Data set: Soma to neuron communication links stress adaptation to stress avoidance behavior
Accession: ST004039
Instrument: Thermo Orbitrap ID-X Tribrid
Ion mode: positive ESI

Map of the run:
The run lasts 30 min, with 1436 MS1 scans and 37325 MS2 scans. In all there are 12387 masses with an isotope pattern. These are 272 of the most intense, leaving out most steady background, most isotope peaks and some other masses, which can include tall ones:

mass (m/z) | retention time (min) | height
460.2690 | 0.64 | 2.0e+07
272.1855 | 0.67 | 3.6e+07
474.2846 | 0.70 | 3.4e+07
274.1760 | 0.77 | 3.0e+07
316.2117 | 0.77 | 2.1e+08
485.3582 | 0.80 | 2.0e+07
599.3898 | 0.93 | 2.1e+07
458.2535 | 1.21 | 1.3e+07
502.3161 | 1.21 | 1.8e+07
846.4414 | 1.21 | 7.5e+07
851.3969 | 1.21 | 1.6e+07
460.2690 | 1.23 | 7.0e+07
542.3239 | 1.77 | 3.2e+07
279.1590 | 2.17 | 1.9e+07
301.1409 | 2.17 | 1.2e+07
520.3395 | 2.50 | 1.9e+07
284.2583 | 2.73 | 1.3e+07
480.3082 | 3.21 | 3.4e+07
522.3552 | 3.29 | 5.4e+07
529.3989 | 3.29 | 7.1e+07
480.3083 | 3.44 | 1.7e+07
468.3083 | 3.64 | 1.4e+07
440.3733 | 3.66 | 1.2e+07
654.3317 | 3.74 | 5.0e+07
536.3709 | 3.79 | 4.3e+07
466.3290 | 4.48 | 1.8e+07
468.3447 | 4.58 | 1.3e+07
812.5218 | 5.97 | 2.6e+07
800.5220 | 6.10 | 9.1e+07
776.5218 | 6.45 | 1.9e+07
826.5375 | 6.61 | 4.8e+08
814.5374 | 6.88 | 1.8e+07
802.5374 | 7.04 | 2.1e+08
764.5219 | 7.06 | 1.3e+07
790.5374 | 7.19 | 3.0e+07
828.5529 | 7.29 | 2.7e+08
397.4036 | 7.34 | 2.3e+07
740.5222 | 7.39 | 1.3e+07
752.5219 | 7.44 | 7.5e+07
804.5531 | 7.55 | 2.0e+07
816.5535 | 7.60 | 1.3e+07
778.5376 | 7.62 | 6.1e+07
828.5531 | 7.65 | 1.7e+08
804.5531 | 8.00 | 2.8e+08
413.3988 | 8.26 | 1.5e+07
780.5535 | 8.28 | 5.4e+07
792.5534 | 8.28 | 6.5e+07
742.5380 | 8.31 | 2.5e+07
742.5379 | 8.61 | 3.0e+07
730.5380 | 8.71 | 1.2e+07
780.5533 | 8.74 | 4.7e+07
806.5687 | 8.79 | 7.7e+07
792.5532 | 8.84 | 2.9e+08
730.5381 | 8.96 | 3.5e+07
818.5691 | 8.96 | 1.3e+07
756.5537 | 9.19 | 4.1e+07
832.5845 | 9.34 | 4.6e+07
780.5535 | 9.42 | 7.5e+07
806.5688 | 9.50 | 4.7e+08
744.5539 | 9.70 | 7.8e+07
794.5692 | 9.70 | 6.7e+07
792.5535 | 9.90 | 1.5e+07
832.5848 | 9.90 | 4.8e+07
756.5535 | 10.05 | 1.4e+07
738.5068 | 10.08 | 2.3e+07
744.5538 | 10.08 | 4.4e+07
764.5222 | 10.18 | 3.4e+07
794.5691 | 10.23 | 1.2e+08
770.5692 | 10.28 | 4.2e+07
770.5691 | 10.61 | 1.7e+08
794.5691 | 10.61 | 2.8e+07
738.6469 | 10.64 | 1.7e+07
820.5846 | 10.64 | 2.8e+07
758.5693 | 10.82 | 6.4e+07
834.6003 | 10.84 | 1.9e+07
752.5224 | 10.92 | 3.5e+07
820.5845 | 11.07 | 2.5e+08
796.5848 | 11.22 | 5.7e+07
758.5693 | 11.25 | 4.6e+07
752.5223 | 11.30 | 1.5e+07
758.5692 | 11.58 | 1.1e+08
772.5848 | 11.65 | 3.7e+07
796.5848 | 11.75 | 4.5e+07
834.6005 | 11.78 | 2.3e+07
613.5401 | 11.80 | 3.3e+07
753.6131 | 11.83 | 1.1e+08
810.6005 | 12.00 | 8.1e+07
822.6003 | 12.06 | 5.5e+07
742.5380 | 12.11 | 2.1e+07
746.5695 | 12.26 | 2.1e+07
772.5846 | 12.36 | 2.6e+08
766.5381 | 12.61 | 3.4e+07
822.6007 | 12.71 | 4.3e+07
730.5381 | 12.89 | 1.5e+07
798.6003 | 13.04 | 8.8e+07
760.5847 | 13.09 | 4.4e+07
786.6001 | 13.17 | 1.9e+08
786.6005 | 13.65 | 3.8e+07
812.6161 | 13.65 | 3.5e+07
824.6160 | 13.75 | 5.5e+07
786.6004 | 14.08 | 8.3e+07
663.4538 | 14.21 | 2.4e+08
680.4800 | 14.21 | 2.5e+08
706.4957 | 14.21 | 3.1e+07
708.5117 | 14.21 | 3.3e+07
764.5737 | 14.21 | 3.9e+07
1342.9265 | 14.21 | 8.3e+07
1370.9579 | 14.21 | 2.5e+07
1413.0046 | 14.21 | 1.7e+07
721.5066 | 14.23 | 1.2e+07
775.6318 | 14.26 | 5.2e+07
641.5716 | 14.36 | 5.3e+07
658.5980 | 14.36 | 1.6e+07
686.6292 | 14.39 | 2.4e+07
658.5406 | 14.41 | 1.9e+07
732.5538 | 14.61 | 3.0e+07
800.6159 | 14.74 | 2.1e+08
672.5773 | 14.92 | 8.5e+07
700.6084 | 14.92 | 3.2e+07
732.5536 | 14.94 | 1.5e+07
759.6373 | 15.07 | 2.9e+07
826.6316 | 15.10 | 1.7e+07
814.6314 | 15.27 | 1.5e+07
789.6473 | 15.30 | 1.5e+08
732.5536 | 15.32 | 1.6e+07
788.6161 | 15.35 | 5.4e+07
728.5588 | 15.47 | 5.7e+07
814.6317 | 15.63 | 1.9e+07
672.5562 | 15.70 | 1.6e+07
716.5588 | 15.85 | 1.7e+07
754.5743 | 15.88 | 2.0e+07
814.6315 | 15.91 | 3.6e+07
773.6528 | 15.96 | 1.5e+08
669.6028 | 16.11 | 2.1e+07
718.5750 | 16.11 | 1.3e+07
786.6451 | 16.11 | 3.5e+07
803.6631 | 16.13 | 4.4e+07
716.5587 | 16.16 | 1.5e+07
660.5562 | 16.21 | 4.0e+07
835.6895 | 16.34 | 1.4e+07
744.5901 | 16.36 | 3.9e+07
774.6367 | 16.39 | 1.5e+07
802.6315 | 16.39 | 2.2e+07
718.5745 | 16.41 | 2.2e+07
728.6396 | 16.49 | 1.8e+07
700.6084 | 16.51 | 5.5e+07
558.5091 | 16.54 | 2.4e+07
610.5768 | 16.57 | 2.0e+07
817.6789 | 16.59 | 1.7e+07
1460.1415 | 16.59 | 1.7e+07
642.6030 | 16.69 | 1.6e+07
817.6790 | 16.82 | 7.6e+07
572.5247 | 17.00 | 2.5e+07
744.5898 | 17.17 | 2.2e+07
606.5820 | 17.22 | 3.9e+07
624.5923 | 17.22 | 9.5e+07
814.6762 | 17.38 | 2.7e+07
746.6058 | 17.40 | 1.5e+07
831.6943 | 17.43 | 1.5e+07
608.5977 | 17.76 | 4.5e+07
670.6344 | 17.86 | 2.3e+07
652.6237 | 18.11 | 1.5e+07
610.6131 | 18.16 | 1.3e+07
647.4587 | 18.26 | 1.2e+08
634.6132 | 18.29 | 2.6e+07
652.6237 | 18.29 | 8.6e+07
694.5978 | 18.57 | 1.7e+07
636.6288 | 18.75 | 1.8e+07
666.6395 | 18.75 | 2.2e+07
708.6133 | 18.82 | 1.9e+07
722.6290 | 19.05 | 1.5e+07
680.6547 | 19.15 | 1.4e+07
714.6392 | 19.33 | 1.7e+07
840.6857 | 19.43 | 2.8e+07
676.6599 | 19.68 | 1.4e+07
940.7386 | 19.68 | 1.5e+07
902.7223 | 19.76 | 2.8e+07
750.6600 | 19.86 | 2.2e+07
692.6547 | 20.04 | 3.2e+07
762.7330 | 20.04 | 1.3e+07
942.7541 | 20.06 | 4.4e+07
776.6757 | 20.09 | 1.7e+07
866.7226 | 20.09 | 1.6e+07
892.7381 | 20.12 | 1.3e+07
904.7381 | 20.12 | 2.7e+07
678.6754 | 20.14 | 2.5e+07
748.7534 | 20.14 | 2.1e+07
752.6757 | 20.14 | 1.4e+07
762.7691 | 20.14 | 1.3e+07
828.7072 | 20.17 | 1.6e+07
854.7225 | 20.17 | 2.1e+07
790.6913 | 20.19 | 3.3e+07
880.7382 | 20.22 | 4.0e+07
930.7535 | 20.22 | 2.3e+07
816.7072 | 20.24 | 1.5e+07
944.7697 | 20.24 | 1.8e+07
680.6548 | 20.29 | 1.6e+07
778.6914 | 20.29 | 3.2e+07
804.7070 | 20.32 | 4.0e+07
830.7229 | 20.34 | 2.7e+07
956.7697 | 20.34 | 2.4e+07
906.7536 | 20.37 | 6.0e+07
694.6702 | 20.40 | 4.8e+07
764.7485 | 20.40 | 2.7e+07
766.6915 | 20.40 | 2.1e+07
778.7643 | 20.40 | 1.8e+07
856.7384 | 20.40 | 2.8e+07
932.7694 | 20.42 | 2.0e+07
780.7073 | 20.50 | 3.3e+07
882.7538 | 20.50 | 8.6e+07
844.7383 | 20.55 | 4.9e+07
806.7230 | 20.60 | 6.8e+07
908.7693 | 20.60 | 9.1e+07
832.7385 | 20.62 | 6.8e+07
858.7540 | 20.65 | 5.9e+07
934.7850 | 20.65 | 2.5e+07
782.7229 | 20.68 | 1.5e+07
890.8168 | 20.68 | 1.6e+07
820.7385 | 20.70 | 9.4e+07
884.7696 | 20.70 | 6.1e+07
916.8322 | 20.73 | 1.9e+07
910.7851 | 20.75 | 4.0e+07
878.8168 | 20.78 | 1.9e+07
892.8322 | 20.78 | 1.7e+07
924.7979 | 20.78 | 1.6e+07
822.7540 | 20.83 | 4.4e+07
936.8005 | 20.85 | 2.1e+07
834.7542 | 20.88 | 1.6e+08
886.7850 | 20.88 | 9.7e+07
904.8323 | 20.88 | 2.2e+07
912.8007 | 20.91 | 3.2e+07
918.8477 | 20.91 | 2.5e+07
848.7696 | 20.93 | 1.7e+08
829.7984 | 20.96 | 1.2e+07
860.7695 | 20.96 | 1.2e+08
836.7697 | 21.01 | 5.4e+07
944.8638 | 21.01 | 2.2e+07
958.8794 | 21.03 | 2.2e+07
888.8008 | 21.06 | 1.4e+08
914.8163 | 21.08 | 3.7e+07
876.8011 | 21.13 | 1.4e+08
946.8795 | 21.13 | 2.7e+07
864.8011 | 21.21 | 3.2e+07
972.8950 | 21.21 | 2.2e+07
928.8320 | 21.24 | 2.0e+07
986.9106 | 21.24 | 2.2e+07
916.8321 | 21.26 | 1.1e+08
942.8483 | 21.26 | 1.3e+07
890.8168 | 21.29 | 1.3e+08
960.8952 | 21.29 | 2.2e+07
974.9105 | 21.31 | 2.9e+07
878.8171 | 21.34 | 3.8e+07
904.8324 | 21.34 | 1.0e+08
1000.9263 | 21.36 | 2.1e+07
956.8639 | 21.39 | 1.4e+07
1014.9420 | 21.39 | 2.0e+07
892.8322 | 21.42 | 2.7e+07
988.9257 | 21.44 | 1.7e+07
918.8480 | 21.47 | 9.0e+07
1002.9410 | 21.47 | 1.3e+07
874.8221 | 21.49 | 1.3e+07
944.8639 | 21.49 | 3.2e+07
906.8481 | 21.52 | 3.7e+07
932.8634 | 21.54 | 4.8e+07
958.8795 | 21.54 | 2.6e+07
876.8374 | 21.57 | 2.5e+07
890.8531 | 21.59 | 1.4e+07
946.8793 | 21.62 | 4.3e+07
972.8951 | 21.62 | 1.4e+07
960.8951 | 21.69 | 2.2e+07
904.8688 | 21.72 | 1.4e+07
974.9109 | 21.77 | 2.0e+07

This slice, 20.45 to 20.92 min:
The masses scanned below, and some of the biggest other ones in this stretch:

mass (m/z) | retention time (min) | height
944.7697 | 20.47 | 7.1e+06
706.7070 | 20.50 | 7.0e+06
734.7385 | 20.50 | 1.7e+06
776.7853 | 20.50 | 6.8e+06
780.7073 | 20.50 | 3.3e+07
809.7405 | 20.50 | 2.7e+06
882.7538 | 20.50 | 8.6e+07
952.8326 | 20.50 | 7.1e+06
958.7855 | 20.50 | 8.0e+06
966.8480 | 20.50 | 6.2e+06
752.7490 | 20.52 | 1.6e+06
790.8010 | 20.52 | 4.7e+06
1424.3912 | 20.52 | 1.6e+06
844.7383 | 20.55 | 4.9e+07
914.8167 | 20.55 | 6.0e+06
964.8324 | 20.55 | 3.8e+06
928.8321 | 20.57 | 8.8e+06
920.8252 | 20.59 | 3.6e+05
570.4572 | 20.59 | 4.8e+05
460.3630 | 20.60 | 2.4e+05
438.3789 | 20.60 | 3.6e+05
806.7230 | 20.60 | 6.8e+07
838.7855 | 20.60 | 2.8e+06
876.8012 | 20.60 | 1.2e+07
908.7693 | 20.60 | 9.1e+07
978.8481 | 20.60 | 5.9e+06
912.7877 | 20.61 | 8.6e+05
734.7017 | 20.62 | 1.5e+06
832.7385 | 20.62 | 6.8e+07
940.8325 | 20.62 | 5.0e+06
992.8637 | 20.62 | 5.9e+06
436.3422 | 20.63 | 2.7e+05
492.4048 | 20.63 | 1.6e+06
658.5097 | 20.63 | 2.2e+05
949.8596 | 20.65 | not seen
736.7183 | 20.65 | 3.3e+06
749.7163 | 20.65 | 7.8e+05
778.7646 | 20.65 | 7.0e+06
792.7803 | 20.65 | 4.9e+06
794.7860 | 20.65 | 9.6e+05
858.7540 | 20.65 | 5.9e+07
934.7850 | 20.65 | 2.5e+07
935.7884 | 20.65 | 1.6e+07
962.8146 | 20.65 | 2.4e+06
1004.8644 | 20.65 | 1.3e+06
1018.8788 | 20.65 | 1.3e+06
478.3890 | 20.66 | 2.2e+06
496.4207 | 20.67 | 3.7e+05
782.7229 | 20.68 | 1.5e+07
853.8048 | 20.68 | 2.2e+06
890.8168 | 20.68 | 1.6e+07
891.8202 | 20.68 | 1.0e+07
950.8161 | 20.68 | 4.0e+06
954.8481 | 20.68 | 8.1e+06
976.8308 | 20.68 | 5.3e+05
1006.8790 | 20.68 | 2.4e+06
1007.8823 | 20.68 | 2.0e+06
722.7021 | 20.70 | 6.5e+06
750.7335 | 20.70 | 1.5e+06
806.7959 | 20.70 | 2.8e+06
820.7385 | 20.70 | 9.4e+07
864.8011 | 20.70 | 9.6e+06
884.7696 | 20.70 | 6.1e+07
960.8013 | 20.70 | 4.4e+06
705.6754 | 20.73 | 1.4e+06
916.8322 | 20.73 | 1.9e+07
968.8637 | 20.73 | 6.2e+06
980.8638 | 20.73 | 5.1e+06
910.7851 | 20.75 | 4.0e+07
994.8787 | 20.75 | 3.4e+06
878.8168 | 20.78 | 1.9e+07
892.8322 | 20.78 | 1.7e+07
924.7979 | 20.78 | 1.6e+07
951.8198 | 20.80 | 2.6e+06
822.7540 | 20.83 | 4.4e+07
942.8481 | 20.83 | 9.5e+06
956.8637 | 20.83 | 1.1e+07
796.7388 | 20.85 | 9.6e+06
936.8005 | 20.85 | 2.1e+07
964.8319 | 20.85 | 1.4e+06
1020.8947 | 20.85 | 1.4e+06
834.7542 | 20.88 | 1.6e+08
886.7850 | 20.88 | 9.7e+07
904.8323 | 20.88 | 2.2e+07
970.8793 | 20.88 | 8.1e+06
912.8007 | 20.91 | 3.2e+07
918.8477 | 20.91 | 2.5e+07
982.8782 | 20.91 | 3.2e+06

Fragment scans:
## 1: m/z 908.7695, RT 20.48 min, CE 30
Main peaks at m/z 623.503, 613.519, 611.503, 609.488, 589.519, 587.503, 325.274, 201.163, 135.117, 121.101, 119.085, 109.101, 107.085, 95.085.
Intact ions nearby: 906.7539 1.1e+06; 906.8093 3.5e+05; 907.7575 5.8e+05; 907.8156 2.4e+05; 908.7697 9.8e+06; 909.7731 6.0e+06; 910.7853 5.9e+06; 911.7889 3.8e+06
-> [M+NH4]+ of TG 55:7, C58H98O6 (rule-based lipid annotation).
Annotated peaks: 623.503 C41H67O4+ | 613.519 C40H69O4+ | 611.503 C40H67O4+ | 609.488 C40H65O4+ | 589.519 C38H69O4+ | 587.503 C38H67O4+ | 325.274 C20H37O3+ | 201.163 C15H21+ | 135.117 C10H15+ | 121.101 C9H13+ | 119.085 C9H11+ | 109.101 C8H13+ | 107.085 C8H11+ | 95.085 C7H11+

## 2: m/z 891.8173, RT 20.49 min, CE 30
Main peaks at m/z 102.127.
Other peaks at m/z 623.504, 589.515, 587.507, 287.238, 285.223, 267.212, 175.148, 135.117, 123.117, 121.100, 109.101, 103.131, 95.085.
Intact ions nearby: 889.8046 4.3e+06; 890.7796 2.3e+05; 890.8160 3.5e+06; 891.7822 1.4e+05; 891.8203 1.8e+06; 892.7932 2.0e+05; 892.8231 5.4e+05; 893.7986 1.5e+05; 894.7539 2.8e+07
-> Best ion formula, uncertain: C56H108NO6+. The selected precursor is its M+1 isotope peak. Estimated probability 0.69.

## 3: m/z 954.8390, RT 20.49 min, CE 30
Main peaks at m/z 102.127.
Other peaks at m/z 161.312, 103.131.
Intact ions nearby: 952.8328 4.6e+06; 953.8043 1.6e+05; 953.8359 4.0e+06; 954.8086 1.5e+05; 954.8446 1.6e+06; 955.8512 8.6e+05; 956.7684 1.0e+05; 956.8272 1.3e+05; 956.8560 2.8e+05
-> Best ion formula, uncertain: C61H110NO6+. The selected precursor is its M+2 isotope peak. Estimated probability 0.78.

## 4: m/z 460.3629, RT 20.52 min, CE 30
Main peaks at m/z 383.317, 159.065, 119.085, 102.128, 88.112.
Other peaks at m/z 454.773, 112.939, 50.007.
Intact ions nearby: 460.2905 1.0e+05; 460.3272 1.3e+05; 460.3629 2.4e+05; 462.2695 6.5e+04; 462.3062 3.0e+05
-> Ion formula C25H50NO6+; adduct and structure open. Estimated probability 0.96.
Annotated peaks: 159.065 C7H11O4+ | 119.085 C9H11+

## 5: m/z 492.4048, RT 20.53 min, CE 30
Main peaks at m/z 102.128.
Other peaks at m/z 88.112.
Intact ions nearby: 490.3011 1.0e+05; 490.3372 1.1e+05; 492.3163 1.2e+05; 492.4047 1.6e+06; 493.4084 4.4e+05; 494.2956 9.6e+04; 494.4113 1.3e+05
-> Best ion formula, uncertain: C30H54NO4+. Estimated probability 0.54.
Annotated peaks: 102.128 C6H16N+ | 88.112 C5H14N+

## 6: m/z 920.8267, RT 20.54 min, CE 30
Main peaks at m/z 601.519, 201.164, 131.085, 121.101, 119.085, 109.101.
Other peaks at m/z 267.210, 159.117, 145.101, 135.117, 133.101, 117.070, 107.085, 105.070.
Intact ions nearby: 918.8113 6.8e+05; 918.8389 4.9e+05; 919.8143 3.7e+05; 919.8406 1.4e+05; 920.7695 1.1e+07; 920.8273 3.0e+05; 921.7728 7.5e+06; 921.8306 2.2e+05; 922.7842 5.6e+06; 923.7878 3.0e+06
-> By mass alone: 159.117 C12H15+, 145.101 C11H13+, 135.117 C10H15+, 133.101 C10H13+, 131.085 C10H11+, 121.101 C9H13+, 119.085 C9H11+, 117.070 C9H9+, 109.101 C8H13+, 107.085 C8H11+, 105.070 C8H9+. No formula scored well. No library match. The spectrum may be mixed.

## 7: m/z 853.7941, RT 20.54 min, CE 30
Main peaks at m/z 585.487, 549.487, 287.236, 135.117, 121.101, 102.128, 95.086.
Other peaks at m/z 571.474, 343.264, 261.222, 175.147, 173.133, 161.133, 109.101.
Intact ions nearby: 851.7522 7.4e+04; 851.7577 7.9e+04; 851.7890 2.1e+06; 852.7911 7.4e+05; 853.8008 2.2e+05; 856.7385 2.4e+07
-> Best ion formula, uncertain: C52H105N2O6+. Another ion of the same compound would help confirm this. Estimated probability 0.88.
Annotated peaks: 287.236 C20H31O+ | 175.147 C13H19+ | 173.133 C13H17+ | 161.133 C12H17+ | 135.117 C10H15+ | 121.101 C9H13+ | 109.101 C8H13+ | 102.128 C6H16N+ | 95.086 C7H11+

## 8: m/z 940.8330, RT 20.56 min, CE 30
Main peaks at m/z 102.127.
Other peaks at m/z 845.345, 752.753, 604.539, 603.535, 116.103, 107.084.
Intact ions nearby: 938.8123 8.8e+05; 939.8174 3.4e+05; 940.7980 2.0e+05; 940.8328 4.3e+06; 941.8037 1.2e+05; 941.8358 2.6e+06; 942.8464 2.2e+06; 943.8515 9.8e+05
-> Best ion formula, uncertain: C60H110NO6+. Estimated probability 0.72.
Annotated peaks: 603.535 C39H71O4+

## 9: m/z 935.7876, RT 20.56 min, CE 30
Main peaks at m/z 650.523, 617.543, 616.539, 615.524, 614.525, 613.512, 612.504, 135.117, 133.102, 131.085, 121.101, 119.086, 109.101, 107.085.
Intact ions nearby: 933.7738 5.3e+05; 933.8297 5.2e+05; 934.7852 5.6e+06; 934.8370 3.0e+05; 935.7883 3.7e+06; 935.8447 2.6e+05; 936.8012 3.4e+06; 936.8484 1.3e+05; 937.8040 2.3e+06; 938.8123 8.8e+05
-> Ion formula C60H104NO6+; adduct and structure open. Estimated probability 0.94. Likely class: Glycerolipids. The selected precursor is its M+1 isotope peak.

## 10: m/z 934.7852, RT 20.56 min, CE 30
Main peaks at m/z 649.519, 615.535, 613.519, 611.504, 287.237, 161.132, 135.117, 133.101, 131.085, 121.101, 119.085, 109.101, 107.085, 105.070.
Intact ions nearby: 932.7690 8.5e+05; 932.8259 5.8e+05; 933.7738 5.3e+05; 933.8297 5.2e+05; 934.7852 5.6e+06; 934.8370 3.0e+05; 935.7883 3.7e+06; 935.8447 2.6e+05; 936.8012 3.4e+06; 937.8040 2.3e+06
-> triacylglycerol; TG 57:8; C60H100O6; [M+NH4]+.
Annotated peaks: 649.519 C43H69O4+ | 615.535 C40H71O4+ | 613.519 C40H69O4+ | 611.504 C40H67O4+ | 287.237 C20H31O+ | 161.132 C12H17+ | 135.117 C10H15+ | 133.101 C10H13+ | 131.085 C10H11+ | 121.101 C9H13+ | 119.085 C9H11+ | 109.101 C8H13+ | 107.085 C8H11+ | 105.070 C8H9+

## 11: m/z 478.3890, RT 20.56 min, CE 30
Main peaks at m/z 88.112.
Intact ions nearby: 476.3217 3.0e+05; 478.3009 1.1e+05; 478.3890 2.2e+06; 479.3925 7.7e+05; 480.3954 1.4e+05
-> Best ion formula, uncertain: C29H52NO4+. Estimated probability 0.80.
Annotated peaks: 88.112 C5H14N+

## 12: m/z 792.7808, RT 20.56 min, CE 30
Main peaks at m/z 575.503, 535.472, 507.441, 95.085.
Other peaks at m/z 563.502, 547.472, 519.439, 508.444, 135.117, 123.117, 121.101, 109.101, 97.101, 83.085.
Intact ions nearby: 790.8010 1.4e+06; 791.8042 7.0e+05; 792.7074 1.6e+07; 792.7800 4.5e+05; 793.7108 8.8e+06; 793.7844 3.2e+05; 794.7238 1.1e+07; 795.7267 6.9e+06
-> By mass alone: 135.117 C10H15+, 123.117 C9H15+, 121.101 C9H13+, 109.101 C8H13+, 97.101 C7H13+, 95.085 C7H11+, 83.085 C6H11+. No formula scored well. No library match. The spectrum may be mixed.

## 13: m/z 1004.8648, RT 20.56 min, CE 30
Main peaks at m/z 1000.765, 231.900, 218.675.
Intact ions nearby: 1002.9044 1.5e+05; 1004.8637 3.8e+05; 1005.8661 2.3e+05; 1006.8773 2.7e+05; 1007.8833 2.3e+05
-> Best ion formula, uncertain: C65H114NO6+. This scan alone may not settle the call. Some main peaks are unassigned, so the spectrum may be mixed.

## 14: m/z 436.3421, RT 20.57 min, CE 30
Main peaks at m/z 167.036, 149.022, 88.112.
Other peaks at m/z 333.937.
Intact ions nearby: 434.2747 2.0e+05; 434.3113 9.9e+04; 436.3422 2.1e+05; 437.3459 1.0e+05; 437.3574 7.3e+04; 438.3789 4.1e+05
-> Ion formula C26H46NO4+; adduct and structure open. Estimated probability 0.91. Likely class: Benzene and substituted derivatives.
Annotated peaks: 149.022 C8H5O3+

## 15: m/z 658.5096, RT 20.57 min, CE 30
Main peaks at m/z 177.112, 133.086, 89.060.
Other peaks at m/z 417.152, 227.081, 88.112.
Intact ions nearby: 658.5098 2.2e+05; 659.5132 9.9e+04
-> Likely formula C33H68O11 ([M+NH4]+, ion C33H72NO11+). Estimated probability 0.76. Likely class: Organooxygen compounds.
Annotated peaks: 177.112 C8H17O4+ | 133.086 C6H13O3+ | 89.060 C4H9O2+
Candidates for C33H68O11 [M+NH4]+, with the chance of each: 23% C13-Alcohol-10-ethoxylate, CCCCCCCCCCCCCOCCOCCOCCOCCOCCOCCOCCOCCOCCOCCO | 20% CCCCCCCCCCCC(C)OCCOCCOCCOCCOCCOCCOCCOCCOCCOCCO | 5% CC(C)CCCCCCCCCCOCCOCCOCCOCCOCCOCCOCCOCCOCCOCCO | 52% none of these

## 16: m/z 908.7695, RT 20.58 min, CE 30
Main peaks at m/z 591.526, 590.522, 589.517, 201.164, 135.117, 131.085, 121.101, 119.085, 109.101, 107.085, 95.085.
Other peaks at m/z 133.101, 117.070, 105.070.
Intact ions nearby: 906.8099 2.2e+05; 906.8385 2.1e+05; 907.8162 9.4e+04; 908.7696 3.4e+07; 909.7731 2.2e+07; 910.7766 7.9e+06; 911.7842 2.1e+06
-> Ion formula C58H102NO6+; adduct and structure open. Estimated probability 0.90.
Annotated peaks: 589.517 C38H69O4+ | 201.164 C15H21+ | 135.117 C10H15+ | 133.101 C10H13+ | 131.085 C10H11+ | 121.101 C9H13+ | 119.085 C9H11+ | 117.070 C9H9+ | 109.101 C8H13+ | 107.085 C8H11+ | 105.070 C8H9+ | 95.085 C7H11+

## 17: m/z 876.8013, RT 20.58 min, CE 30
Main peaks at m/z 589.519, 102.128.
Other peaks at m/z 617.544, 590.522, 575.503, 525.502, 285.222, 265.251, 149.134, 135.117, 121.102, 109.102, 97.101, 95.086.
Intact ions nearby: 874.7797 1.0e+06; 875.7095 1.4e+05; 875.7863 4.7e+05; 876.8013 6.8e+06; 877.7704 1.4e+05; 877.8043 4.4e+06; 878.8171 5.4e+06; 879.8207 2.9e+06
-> Ion formula C55H106NO6+; adduct and structure open. Estimated probability 0.96. Likely class: Glycerolipids.
Annotated peaks: 589.519 C38H69O4+ | 575.503 C37H67O4+ | 265.251 C18H33O+ | 135.117 C10H15+ | 121.102 C9H13+ | 109.102 C8H13+ | 97.101 C7H13+ | 95.086 C7H11+

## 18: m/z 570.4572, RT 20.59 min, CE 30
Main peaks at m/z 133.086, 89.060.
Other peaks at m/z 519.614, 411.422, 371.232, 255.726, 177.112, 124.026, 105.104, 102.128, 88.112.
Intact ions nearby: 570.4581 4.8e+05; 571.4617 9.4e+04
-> Likely formula C29H60O9 ([M+NH4]+, ion C29H64NO9+). Estimated probability 0.92.
Annotated peaks: 177.112 C8H17O4+ | 133.086 C6H13O3+ | 89.060 C4H9O2+
Candidates for C29H60O9 [M+NH4]+, with the chance of each: 26% CCCCCCCCCCCC(C)OCCOCCOCCOCCOCCOCCOCCOCCO | 14% CCCCCCCCCCCCCOCCOCCOCCOCCOCCOCCOCCOCCO | 4% CCCCCCCCCCC(CC)OCCOCCOCCOCCOCCOCCOCCOCCO (in silico) | 3% CCCCCCC(CCCCCC)OCCOCCOCCOCCOCCOCCOCCOCCO (in silico) | 53% none of these

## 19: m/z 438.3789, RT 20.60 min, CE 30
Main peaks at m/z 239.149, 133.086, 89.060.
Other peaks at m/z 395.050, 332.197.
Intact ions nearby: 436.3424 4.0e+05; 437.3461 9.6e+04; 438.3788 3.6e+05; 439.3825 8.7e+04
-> Ion formula C23H52NO6+; adduct and structure open. Estimated probability 0.91. Likely class: Organooxygen compounds.
Annotated peaks: 239.149 C10H23O6+ loss of C13H29N

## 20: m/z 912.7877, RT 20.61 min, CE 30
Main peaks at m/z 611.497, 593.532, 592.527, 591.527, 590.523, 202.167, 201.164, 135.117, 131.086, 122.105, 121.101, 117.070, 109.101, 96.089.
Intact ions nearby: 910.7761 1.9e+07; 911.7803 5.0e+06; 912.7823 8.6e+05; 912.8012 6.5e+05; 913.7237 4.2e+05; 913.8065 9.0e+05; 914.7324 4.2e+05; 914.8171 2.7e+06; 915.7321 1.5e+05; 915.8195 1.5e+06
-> By mass alone: 135.117 C10H15+, 131.086 C10H11+, 121.101 C9H13+, 117.070 C9H9+, 109.101 C8H13+. No formula scored well. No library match.

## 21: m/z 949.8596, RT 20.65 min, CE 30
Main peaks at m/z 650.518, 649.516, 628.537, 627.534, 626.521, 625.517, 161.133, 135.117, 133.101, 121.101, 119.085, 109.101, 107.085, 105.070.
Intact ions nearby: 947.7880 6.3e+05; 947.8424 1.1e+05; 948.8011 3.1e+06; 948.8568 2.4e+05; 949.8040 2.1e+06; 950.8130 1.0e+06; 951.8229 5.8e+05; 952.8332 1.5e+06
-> By mass alone: 161.133 C12H17+, 135.117 C10H15+, 133.101 C10H13+, 121.101 C9H13+, 119.085 C9H11+, 109.101 C8H13+, 107.085 C8H11+, 105.070 C8H9+. No formula scored well. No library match.

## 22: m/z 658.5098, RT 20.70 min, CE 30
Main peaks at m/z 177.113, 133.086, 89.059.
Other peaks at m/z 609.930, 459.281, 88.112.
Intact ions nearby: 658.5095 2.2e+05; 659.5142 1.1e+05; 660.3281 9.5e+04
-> Likely formula C33H68O11 ([M+NH4]+, ion C33H72NO11+). Estimated probability 0.77. Likely class: Organooxygen compounds.
Annotated peaks: 177.113 C8H17O4+ | 133.086 C6H13O3+ | 89.059 C4H9O2+
Candidates for C33H68O11 [M+NH4]+, with the chance of each: 23% C13-Alcohol-10-ethoxylate, CCCCCCCCCCCCCOCCOCCOCCOCCOCCOCCOCCOCCOCCOCCO | 20% CCCCCCCCCCCC(C)OCCOCCOCCOCCOCCOCCOCCOCCOCCOCCO | 5% CC(C)CCCCCCCCCCOCCOCCOCCOCCOCCOCCOCCOCCOCCOCCO | 52% none of these

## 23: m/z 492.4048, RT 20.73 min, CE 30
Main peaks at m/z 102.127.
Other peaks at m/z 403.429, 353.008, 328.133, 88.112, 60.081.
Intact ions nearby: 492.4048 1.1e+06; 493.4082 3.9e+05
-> Best ion formula, uncertain: C30H54NO4+. Estimated probability 0.65.
Annotated peaks: 102.127 C6H16N+ | 88.112 C5H14N+

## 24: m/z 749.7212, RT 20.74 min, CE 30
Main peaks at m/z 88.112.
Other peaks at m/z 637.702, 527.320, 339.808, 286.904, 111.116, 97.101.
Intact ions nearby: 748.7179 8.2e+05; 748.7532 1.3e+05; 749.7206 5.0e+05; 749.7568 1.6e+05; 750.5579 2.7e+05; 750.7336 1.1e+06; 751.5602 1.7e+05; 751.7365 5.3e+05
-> By mass alone: 111.116 C8H15+, 97.101 C7H13+, 88.112 C5H14N+. No formula scored well. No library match.

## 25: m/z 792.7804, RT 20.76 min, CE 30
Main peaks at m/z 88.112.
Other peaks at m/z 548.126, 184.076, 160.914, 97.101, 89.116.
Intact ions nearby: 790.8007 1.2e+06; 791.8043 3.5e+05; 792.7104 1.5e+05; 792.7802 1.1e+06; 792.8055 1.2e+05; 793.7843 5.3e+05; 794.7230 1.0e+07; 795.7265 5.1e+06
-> Best ion formula, uncertain: C51H102NO4+. This scan alone may not settle the call. Estimated probability 0.69.
Annotated peaks: 97.101 C7H13+

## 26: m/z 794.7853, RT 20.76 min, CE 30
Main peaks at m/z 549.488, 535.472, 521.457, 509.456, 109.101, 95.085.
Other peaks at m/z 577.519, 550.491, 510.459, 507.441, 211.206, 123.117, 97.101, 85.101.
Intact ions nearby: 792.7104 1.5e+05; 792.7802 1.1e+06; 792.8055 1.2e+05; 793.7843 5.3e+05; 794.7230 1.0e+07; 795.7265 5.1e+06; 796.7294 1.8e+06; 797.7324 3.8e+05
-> By mass alone: 123.117 C9H15+, 109.101 C8H13+, 97.101 C7H13+, 95.085 C7H11+, 85.101 C6H13+. No formula scored well. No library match. The spectrum may be mixed.

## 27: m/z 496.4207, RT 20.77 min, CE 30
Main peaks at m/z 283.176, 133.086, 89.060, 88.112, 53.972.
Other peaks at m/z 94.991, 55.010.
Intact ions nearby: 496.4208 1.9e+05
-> Best ion formula, uncertain: C26H58NO7+. Estimated probability 0.68.
Annotated peaks: 283.176 C12H27O7+

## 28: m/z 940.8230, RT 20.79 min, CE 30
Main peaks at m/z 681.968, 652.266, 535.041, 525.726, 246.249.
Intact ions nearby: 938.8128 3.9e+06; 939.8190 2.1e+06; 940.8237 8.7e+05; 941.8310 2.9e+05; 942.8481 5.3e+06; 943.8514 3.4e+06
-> Best ion formula, uncertain: C60H108NO6+. The selected precursor is its M+2 isotope peak.

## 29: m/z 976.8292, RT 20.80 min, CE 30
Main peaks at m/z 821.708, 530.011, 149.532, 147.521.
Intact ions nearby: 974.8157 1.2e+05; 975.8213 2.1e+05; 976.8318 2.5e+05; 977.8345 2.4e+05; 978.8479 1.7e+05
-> Best ion formula, uncertain: C63H110NO6+. This scan alone may not settle the call. Some main peaks are unassigned, so the spectrum may be mixed.

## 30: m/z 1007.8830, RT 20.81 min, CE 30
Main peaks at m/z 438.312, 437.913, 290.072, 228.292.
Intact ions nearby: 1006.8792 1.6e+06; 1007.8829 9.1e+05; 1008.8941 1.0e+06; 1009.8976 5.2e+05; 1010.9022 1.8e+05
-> Best ion formula, uncertain: C65H116NO6+. The selected precursor is its M+1 isotope peak.

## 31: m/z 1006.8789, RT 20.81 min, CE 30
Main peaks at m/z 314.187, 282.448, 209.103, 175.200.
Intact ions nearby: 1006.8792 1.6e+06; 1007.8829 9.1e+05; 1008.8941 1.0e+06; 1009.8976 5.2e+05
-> Best ion formula, uncertain: C65H116NO6+. Some main peaks are unassigned, so the spectrum may be mixed.

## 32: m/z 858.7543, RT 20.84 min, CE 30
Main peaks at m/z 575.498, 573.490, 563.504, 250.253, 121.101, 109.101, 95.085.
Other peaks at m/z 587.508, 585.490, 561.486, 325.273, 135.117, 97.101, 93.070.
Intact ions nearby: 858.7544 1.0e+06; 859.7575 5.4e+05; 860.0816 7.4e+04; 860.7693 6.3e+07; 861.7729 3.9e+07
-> Ion formula C54H100NO6+; adduct and structure open. Estimated probability 1.00. Likely class: Glycerolipids.
Annotated peaks: 563.504 C36H67O4+ | 561.486 C36H65O4+ | 325.273 C20H37O3+ | 250.253 C17H32N+ | 135.117 C10H15+ | 121.101 C9H13+ | 109.101 C8H13+ | 97.101 C7H13+ | 95.085 C7H11+ | 93.070 C7H9+

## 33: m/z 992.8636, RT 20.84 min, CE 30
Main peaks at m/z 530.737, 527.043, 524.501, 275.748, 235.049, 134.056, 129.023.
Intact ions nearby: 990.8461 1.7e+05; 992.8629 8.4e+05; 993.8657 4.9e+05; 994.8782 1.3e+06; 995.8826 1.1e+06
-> Best ion formula, uncertain: C64H114NO6+. Some main peaks are unassigned, so the spectrum may be mixed.

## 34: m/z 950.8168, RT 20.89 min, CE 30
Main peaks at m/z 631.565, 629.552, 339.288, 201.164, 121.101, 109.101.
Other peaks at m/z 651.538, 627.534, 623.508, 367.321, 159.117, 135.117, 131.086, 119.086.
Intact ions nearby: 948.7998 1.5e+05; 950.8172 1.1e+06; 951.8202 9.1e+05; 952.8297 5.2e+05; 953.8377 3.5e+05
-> Ion formula C61H108NO6+; adduct and structure open. Estimated probability 1.00. Likely class: Glycerolipids.
Annotated peaks: 631.565 C41H75O4+ | 629.552 C44H71NO+• | 627.534 C41H71O4+ | 339.288 C21H39O3+ | 201.164 C15H21+ | 159.117 C12H15+ | 135.117 C10H15+ | 131.086 C10H11+ | 121.101 C9H13+ | 119.086 C9H11+ | 109.101 C8H13+

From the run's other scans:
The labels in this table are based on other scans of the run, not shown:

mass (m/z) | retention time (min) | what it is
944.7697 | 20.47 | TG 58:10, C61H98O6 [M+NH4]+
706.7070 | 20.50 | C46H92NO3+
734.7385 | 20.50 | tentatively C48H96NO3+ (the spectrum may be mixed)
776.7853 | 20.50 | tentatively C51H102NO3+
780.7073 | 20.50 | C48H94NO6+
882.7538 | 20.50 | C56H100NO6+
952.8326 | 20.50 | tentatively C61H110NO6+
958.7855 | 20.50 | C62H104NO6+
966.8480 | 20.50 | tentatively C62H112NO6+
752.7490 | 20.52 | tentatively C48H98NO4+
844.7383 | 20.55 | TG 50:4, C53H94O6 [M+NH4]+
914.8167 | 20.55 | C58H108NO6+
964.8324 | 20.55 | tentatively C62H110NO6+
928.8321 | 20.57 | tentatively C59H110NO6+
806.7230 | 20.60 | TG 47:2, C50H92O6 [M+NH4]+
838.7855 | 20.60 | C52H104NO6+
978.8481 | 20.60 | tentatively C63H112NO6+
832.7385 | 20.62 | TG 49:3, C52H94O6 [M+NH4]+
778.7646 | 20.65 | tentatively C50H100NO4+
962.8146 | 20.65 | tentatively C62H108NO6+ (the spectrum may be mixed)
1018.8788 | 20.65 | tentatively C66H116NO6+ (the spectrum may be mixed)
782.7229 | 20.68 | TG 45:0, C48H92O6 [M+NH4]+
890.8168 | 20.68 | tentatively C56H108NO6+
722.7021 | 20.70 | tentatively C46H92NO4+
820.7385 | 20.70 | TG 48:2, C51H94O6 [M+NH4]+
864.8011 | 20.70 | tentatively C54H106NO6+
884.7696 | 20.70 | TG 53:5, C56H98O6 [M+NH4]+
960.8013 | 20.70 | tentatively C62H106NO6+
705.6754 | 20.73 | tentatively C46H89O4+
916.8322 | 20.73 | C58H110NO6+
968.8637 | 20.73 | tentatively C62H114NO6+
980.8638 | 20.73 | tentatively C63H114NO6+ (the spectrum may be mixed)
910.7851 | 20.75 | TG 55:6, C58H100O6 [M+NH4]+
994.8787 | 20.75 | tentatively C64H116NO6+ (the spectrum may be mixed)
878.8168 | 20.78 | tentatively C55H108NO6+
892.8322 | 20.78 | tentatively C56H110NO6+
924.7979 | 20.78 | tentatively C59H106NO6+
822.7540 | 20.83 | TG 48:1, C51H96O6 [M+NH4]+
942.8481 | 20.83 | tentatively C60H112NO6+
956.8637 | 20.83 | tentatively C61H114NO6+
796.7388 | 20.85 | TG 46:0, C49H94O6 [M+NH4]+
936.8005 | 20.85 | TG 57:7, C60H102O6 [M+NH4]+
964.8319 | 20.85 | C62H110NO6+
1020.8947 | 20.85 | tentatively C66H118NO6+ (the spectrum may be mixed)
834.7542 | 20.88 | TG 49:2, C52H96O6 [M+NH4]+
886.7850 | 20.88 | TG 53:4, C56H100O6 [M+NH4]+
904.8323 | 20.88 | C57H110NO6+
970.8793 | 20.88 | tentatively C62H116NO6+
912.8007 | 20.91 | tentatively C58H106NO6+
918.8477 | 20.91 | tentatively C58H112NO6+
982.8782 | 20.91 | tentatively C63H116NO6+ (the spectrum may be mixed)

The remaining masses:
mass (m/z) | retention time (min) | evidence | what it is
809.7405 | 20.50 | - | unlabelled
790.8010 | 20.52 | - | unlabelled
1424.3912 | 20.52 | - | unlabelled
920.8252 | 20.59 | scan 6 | unlabelled
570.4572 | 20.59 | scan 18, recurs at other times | probably C29H60O9 [M+NH4]+ (perhaps background, or a peak's tail)
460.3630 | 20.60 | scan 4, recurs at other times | C25H50NO6+ (perhaps background, or a peak's tail)
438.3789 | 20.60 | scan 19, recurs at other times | C23H52NO6+ (perhaps background, or a peak's tail)
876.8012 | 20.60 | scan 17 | C55H106NO6+
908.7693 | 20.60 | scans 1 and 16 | TG 55:7, C58H98O6 [M+NH4]+
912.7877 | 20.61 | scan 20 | unlabelled
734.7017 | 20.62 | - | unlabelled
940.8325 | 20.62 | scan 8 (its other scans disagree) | tentatively C60H110NO6+
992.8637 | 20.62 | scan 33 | tentatively C64H114NO6+ (the spectrum may be mixed)
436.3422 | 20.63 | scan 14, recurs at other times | C26H46NO4+ (perhaps background, or a peak's tail)
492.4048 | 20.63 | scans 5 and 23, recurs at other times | tentatively C30H54NO4+ (perhaps background, or a peak's tail)
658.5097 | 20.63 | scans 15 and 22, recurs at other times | probably C33H68O11 [M+NH4]+ (perhaps background, or a peak's tail)
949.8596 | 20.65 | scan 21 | unlabelled
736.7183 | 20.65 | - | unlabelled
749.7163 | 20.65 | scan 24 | unlabelled
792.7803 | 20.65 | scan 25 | tentatively C51H102NO4+
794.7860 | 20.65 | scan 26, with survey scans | probably an isotope peak of 792.7803
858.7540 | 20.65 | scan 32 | C54H100NO6+
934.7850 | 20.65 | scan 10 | TG 57:8, C60H100O6 [M+NH4]+
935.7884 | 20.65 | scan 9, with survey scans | probably an isotope peak of 934.7850
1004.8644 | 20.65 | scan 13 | tentatively C65H114NO6+ (the spectrum may be mixed)
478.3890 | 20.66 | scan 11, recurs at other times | tentatively C29H52NO4+ (perhaps background, or a peak's tail)
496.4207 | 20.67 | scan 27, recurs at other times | tentatively C26H58NO7+ (perhaps background, or a peak's tail)
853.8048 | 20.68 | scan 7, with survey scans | probably an isotope peak of 852.8010, and not the ion that its scan alone suggests
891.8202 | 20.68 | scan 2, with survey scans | probably an isotope peak of 890.8168
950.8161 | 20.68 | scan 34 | C61H108NO6+
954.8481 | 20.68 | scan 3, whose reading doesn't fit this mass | unlabelled
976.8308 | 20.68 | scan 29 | tentatively C63H110NO6+ (the spectrum may be mixed)
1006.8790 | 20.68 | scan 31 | tentatively C65H116NO6+ (the spectrum may be mixed)
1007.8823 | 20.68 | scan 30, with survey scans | probably an isotope peak of 1006.8790
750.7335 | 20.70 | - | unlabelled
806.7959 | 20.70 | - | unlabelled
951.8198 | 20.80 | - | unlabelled